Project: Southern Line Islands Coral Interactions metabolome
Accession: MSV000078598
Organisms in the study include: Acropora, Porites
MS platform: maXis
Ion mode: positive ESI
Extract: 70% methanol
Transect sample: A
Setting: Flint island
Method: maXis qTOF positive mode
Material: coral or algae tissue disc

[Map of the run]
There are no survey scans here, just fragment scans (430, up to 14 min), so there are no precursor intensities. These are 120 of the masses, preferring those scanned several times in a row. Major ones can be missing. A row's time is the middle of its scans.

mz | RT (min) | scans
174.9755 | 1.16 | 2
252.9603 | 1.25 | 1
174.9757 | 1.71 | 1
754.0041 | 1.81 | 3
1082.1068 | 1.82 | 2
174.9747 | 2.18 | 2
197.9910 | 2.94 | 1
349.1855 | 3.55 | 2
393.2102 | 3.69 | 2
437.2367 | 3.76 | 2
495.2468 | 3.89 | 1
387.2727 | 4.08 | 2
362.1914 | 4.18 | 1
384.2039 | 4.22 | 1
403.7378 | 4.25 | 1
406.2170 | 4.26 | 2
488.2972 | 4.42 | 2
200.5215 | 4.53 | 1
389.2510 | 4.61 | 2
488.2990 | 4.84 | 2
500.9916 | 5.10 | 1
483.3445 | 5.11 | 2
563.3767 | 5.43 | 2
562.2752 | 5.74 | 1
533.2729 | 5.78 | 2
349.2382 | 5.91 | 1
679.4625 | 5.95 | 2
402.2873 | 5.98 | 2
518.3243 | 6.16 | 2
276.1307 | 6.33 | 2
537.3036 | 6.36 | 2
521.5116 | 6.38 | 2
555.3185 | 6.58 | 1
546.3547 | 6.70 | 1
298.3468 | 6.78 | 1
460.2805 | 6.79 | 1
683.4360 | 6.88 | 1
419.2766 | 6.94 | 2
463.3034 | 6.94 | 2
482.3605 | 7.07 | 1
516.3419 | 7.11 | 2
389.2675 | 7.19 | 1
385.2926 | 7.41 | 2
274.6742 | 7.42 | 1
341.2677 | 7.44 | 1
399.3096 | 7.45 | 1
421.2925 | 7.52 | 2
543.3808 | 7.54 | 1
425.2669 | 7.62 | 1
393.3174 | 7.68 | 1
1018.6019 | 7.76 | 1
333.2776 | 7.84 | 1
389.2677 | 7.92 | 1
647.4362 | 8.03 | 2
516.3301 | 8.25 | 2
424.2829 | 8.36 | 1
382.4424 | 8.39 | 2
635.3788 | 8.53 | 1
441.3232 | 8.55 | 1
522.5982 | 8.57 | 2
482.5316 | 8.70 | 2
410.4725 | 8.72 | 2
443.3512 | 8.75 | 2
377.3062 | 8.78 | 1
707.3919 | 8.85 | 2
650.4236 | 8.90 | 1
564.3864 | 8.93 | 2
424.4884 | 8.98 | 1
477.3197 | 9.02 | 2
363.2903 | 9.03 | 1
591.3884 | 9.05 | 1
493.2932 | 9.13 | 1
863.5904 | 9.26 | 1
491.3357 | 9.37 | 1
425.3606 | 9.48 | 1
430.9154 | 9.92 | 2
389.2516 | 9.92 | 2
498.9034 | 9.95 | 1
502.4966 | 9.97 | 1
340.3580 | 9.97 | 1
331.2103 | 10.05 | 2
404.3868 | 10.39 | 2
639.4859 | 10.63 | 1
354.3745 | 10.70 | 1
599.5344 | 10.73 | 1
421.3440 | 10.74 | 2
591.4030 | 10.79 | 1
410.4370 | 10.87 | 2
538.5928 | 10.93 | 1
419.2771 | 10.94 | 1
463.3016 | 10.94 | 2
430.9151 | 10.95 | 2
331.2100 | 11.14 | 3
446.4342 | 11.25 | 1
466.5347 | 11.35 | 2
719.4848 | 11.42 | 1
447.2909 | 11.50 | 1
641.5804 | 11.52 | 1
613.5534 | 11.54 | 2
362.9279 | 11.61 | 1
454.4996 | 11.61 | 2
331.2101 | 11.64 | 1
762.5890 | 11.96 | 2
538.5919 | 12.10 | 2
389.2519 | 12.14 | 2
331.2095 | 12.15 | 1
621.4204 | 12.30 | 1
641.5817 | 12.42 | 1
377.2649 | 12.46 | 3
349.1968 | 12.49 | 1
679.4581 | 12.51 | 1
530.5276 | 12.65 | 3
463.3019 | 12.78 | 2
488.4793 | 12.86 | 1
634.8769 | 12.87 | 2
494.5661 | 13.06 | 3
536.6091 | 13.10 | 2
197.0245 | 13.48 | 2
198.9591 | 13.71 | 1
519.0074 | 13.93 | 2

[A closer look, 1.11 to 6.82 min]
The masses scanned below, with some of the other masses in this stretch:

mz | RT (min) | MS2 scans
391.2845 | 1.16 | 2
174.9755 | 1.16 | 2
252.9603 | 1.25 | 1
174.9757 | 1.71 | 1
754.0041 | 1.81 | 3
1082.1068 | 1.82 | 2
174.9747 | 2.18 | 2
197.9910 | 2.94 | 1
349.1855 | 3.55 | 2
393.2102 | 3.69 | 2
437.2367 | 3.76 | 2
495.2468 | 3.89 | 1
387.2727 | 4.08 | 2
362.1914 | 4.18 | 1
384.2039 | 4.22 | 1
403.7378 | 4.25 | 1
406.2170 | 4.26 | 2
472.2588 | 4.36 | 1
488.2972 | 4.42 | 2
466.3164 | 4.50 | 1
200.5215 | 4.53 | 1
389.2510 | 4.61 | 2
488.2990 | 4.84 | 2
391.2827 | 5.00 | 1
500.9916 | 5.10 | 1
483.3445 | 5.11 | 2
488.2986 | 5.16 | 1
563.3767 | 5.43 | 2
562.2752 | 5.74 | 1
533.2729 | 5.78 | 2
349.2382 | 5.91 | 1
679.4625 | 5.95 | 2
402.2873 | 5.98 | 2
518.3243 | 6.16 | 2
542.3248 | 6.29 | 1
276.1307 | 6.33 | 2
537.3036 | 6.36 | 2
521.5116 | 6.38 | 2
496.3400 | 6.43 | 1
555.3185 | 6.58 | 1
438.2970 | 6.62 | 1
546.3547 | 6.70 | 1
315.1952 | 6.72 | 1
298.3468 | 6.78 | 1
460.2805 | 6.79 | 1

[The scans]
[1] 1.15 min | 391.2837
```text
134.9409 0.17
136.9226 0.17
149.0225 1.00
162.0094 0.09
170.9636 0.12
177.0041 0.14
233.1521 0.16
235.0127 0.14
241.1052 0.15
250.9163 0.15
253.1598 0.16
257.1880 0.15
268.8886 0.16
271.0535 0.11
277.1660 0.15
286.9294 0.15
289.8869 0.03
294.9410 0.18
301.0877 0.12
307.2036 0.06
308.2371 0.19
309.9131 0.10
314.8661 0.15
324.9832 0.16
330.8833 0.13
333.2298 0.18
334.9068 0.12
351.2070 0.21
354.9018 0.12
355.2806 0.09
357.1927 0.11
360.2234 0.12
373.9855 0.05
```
Tentative composition C24H39O4+. Much of the strong signal is not assigned to this ion.

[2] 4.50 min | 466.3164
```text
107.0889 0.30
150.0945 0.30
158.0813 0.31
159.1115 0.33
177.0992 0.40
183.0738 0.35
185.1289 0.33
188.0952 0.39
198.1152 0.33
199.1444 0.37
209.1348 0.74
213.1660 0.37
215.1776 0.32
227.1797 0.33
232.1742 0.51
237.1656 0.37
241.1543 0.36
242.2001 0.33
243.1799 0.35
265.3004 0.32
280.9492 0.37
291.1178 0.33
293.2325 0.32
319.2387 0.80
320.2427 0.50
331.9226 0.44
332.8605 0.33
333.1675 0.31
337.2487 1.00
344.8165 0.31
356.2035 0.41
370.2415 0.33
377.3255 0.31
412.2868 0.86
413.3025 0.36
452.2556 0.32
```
Tentative composition C26H44NO6+.

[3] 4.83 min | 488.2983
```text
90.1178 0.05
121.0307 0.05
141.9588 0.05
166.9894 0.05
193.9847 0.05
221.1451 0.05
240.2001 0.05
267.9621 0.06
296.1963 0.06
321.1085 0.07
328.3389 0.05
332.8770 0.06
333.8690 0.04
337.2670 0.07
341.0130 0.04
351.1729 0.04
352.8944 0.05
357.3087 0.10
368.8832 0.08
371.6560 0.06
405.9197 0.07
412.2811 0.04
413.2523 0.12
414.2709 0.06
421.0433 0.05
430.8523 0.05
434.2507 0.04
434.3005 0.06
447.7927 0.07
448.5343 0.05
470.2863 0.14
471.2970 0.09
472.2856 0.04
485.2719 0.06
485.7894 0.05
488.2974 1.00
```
Tentative composition C26H43NNaO6+. This ion alone may not settle the call.

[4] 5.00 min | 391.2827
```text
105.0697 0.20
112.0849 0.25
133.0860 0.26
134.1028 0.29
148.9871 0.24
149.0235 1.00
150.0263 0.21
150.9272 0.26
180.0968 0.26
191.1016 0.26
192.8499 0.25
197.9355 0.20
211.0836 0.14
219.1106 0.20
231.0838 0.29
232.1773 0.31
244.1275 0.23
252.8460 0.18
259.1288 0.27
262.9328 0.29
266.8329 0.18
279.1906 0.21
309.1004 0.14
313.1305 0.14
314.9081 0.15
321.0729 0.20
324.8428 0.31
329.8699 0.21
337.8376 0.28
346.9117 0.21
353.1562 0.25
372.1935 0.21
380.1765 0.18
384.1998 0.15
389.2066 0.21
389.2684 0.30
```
Tentative composition C24H39O4+. This scan alone may not settle the call. Much of the strong signal is not assigned to this ion.

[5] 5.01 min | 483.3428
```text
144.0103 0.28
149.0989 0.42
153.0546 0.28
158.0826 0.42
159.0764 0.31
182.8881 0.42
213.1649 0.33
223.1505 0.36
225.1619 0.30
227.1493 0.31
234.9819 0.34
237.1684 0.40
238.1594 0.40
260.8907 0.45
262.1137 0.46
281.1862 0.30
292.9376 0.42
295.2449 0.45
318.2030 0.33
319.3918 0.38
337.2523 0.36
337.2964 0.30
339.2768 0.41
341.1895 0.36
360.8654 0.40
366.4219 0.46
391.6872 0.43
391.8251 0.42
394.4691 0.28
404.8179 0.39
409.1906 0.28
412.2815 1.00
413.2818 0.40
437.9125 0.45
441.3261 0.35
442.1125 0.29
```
[M+NH4]+ of C26H43NO6; a weak lead is glycocholic acid, CC(CCC(=O)NCC(=O)O)C1CCC2C3C(O)CC4CC(O)CCC4(C)C3CC(O)C12C or something close to it.
Peaks:
  153.0546: C8H9O3+
  158.0826: C7H12NO3+
  159.0764: C6H11N2O3+
  213.1649: C16H21+
  223.1505: C17H19+
  237.1684: C11H25O5+
  238.1594: C17H20N+
  281.1862: C15H25N2O3+
  441.3261: C25H45O6+ (loss of CH2N2)

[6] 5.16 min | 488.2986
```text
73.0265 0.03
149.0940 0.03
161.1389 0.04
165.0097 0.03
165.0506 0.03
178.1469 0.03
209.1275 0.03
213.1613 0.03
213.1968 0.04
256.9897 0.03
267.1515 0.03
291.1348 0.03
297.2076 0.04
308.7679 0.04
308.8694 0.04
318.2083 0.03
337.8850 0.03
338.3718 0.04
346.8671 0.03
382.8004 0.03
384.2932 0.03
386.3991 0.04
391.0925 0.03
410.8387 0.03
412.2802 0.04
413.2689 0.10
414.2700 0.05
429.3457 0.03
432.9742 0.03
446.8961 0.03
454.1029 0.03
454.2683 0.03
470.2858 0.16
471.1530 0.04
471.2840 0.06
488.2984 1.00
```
Elutes with scan 5, and the two masses fit one molecule, C26H43NO6, as [M+NH4]+ there and [M+Na]+ here. [M+Na]+ of C26H43NO6; a weak lead is glycocholic acid, CC(CCC(=O)NCC(=O)O)C1CCC2C3C(O)CC4CC(O)CCC4(C)C3CC(O)C12C or something close to it.

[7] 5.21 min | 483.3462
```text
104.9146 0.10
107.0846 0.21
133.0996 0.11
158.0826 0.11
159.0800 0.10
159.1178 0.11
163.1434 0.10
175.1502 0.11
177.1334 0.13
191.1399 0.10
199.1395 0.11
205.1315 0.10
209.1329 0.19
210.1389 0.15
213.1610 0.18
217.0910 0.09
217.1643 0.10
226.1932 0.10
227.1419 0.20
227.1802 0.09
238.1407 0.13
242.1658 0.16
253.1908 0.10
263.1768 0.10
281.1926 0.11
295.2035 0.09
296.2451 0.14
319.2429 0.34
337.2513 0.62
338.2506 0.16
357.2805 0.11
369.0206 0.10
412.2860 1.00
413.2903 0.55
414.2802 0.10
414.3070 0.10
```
Tentative composition C26H47N2O6+.
Peaks:
  107.0846: C8H11+
  133.0996: C10H13+
  158.0826: C7H12NO3+
  159.0800: C11H11O+
  159.1178: C12H15+
  163.1434: C7H19N2O2+
  175.1502: C13H19+
  191.1399: C8H19N2O3+
  209.1329: C16H17+
  213.1610: C11H21N2O2+
  227.1419: C16H19O+
  227.1802: C17H23+
  253.1908: C14H25N2O2+
  281.1926: C13H29O6+
  295.2035: C16H27N2O3+
  319.2429: C24H31+
  357.2805: C24H37O2+
  412.2860: C26H38NO3+
  413.2903: C23H41O6+ (loss of C3H6N2)
  414.2802: C22H40NO6+ (loss of C4H7N)
Chance of each structure for C26H43NO6 [M+NH4]+:
  CC(CCC(=O)NCC(=O)O)C1CCC2C3CC(O)C4CC(O)CCC4(C)C3CC(O)C12C: 9%
  glycocholic acid, CC(CCC(=O)NCC(=O)O)C1CCC2C3C(O)CC4CC(O)CCC4(C)C3CC(O)C12C: 6%
  CC(CCC(=O)NCC(=O)O)C1CCC2C3CC(O)C4C(O)CCCC4(C)C3CC(O)C12C: 4%
  other: 81%

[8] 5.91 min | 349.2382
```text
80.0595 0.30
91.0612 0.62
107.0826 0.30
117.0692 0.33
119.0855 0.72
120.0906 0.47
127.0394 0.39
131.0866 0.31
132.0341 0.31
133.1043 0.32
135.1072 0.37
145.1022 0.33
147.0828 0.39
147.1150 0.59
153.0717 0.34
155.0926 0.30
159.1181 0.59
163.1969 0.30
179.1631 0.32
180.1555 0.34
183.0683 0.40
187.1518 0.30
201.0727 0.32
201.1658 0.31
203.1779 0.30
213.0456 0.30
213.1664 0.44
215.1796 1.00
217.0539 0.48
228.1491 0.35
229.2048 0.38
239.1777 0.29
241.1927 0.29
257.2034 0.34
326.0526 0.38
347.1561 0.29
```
Composition C21H33O4+; not identified further. Much of the strong signal is not assigned to this ion.

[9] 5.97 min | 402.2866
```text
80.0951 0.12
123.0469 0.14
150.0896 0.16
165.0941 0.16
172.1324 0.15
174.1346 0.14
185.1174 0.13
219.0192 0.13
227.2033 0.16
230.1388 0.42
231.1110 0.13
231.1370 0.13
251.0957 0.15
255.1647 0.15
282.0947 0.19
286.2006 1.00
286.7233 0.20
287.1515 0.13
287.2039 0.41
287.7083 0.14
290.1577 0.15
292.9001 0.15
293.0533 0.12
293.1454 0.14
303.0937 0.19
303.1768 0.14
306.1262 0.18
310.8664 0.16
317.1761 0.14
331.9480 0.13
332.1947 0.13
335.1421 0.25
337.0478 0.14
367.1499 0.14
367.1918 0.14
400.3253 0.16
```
Tentative composition C21H40NO6+. This scan alone may not settle the call. Much of the strong signal is not assigned to this ion.

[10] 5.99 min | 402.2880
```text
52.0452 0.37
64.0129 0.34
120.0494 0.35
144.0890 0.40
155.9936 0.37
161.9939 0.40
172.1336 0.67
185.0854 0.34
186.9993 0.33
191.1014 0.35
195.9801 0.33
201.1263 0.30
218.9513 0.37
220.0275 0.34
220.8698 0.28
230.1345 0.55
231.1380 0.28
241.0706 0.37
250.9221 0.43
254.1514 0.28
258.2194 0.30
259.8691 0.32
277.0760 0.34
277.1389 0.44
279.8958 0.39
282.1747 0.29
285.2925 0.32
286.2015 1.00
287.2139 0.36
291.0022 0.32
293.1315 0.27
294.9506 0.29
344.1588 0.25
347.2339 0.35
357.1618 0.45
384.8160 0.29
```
Tentative composition C21H40NO6+. This scan alone may not settle the call. Much of the strong signal is not assigned to this ion.

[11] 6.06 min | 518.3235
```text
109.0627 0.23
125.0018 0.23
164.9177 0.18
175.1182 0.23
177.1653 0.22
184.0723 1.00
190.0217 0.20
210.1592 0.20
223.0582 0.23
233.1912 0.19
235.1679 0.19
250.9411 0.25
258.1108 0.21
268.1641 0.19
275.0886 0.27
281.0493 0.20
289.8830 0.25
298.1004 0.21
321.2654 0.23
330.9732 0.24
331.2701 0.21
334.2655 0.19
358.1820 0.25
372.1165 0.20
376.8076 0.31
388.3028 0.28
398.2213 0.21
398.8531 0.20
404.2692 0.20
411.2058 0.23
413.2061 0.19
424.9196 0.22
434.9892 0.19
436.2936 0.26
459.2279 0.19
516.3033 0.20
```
Tentative composition C26H49NO7P+.

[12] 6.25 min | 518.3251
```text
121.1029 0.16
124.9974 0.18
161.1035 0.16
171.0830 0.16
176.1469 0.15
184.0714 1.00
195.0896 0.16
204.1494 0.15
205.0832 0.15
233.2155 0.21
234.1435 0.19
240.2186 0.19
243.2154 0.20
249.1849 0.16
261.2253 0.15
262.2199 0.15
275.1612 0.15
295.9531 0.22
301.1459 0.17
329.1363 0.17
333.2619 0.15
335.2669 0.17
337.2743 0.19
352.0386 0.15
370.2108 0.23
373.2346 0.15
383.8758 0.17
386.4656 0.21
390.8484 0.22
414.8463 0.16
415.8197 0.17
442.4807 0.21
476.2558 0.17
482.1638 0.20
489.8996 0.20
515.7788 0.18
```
Tentative composition C26H49NO7P+. Much of the strong signal is not assigned to this ion.

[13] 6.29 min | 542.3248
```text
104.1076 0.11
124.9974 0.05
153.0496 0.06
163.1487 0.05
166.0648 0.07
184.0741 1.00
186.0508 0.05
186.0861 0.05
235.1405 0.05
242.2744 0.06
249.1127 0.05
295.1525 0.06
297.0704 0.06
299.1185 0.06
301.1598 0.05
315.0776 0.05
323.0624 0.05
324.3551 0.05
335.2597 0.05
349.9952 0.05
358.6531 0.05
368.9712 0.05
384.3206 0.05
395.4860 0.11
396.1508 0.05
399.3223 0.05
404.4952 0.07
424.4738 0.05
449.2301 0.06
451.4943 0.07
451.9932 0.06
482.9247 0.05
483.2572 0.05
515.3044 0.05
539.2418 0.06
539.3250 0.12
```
Probably LPC 20:5, C28H48NO7P, as [M+H]+.
Peaks:
  104.1076: C5H14NO+
  163.1487: C12H19+
  166.0648: C12H8N+
  186.0508: C4H13NO5P+
  249.1127: C14H17O4+
  301.1598: C15H26O4P+
  335.2597: C21H35O3+
  399.3223: C27H43O2+

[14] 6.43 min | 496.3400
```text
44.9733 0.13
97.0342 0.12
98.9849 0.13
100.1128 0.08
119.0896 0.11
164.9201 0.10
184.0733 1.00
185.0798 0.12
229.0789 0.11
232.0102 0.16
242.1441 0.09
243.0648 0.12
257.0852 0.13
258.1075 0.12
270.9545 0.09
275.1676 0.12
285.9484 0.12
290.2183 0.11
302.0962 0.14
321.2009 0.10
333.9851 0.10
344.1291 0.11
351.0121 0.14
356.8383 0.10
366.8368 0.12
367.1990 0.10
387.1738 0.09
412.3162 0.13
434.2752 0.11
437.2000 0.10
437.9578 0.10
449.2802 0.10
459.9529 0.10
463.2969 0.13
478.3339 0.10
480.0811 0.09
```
Tentative composition C24H51NO7P+.

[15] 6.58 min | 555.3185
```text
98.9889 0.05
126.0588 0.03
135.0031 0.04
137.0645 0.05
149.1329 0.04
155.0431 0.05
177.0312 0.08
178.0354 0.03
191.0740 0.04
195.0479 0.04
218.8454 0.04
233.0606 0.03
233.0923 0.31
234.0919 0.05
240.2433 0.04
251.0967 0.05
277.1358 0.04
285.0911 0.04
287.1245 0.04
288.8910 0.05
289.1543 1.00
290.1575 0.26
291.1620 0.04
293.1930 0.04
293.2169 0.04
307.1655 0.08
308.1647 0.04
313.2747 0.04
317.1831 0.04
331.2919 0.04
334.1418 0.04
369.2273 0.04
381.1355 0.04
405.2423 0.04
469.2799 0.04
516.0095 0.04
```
Composition C24H54NaO8P2+; not identified further. This scan alone may not settle the call.
Peaks:
  317.1831: C14H31NaO4P+

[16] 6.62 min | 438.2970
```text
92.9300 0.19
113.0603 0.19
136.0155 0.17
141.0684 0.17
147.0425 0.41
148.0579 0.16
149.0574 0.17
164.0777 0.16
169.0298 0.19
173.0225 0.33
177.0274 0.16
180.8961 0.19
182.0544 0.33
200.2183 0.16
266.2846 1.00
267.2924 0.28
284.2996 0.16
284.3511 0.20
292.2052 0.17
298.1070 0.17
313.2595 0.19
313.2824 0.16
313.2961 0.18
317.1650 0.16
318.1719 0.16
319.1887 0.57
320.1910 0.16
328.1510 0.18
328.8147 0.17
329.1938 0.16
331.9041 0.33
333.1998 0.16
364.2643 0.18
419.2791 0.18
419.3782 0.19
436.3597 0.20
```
Tentative composition C21H45NO6P+. This scan alone may not settle the call.

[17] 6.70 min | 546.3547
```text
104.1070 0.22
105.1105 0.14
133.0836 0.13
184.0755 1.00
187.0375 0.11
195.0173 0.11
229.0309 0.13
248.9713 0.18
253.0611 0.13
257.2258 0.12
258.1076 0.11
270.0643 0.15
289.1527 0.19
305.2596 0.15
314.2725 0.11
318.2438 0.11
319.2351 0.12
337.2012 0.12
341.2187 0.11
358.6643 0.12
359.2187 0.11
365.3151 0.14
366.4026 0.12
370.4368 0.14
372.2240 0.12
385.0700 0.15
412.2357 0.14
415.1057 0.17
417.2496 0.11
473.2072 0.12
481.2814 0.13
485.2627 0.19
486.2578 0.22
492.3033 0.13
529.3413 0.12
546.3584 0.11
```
Tentative composition C28H53NO7P+.

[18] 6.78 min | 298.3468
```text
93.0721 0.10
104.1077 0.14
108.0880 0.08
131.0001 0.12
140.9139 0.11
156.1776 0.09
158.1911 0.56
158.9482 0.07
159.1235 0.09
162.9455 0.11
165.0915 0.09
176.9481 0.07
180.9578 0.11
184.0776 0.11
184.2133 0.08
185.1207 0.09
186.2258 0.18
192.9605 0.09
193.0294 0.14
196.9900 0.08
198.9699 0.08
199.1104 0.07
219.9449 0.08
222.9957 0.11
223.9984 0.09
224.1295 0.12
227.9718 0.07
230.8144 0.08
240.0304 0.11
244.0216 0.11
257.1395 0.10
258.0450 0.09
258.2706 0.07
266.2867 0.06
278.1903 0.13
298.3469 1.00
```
Tentative composition C20H44N+. Much of the strong signal is not assigned to this ion.

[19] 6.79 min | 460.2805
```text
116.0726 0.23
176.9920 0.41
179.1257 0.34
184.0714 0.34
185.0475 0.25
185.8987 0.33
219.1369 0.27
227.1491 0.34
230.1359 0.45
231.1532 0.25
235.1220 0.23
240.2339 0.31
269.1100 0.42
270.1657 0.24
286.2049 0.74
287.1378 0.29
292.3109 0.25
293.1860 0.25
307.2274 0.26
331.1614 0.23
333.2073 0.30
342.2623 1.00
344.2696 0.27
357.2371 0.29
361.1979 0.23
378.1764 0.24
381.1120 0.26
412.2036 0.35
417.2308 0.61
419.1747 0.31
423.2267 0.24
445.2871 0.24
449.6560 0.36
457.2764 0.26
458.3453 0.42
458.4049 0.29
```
Tentative composition C21H44NNaO6P+. This ion alone may not settle the call.

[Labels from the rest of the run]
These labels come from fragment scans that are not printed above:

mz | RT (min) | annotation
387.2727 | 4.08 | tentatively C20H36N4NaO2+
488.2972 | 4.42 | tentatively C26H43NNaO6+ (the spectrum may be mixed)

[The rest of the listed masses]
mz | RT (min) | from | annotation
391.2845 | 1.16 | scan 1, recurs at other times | tentatively C24H39O4+ (the spectrum may be mixed) (perhaps background, or a peak's tail)
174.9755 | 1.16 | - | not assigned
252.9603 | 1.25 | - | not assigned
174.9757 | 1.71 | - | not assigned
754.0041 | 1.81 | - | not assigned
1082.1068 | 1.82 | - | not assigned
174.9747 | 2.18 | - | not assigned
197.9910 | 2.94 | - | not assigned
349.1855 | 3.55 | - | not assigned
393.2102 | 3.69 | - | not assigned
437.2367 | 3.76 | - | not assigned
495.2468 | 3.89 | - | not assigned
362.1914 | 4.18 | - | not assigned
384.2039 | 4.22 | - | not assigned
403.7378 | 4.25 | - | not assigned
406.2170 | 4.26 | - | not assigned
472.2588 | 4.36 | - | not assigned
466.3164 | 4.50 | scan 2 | tentatively C26H44NO6+
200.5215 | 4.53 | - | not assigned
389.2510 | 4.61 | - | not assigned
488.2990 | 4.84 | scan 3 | tentatively C26H43NNaO6+
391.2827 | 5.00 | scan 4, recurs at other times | tentatively C24H39O4+ (the spectrum may be mixed) (perhaps background, or a peak's tail)
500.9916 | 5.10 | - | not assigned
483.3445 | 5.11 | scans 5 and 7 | tentatively glycocholic acid or an isomer, C26H43NO6 [M+NH4]+
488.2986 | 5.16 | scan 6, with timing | probably [M+Na]+ of the molecule that gives 483.3445 (tentatively glycocholic acid or an isomer)
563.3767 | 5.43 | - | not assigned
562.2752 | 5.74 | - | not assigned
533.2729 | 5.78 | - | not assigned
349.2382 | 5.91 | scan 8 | probably C21H33O4+ (the spectrum may be mixed)
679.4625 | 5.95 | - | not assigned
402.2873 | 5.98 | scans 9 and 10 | tentatively C21H40NO6+ (the spectrum may be mixed)
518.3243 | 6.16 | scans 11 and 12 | tentatively C26H49NO7P+
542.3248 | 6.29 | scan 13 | likely LPC 20:5, C28H48NO7P [M+H]+
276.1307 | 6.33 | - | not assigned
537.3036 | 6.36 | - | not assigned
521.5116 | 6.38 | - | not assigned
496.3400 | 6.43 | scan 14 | tentatively C24H51NO7P+
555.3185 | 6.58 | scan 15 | probably C24H54NaO8P2+
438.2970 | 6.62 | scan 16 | tentatively C21H45NO6P+
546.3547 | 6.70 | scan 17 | tentatively C28H53NO7P+
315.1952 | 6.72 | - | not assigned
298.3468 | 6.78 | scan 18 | tentatively C20H44N+ (the spectrum may be mixed)
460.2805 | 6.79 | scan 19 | tentatively C21H44NNaO6P+

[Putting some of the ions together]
- At 5.11 min, 2 masses probably come from one molecule, tentatively glycocholic acid or an isomer (C26H43NO6): 483.3445 [M+NH4]+ and 488.2986 [M+Na]+.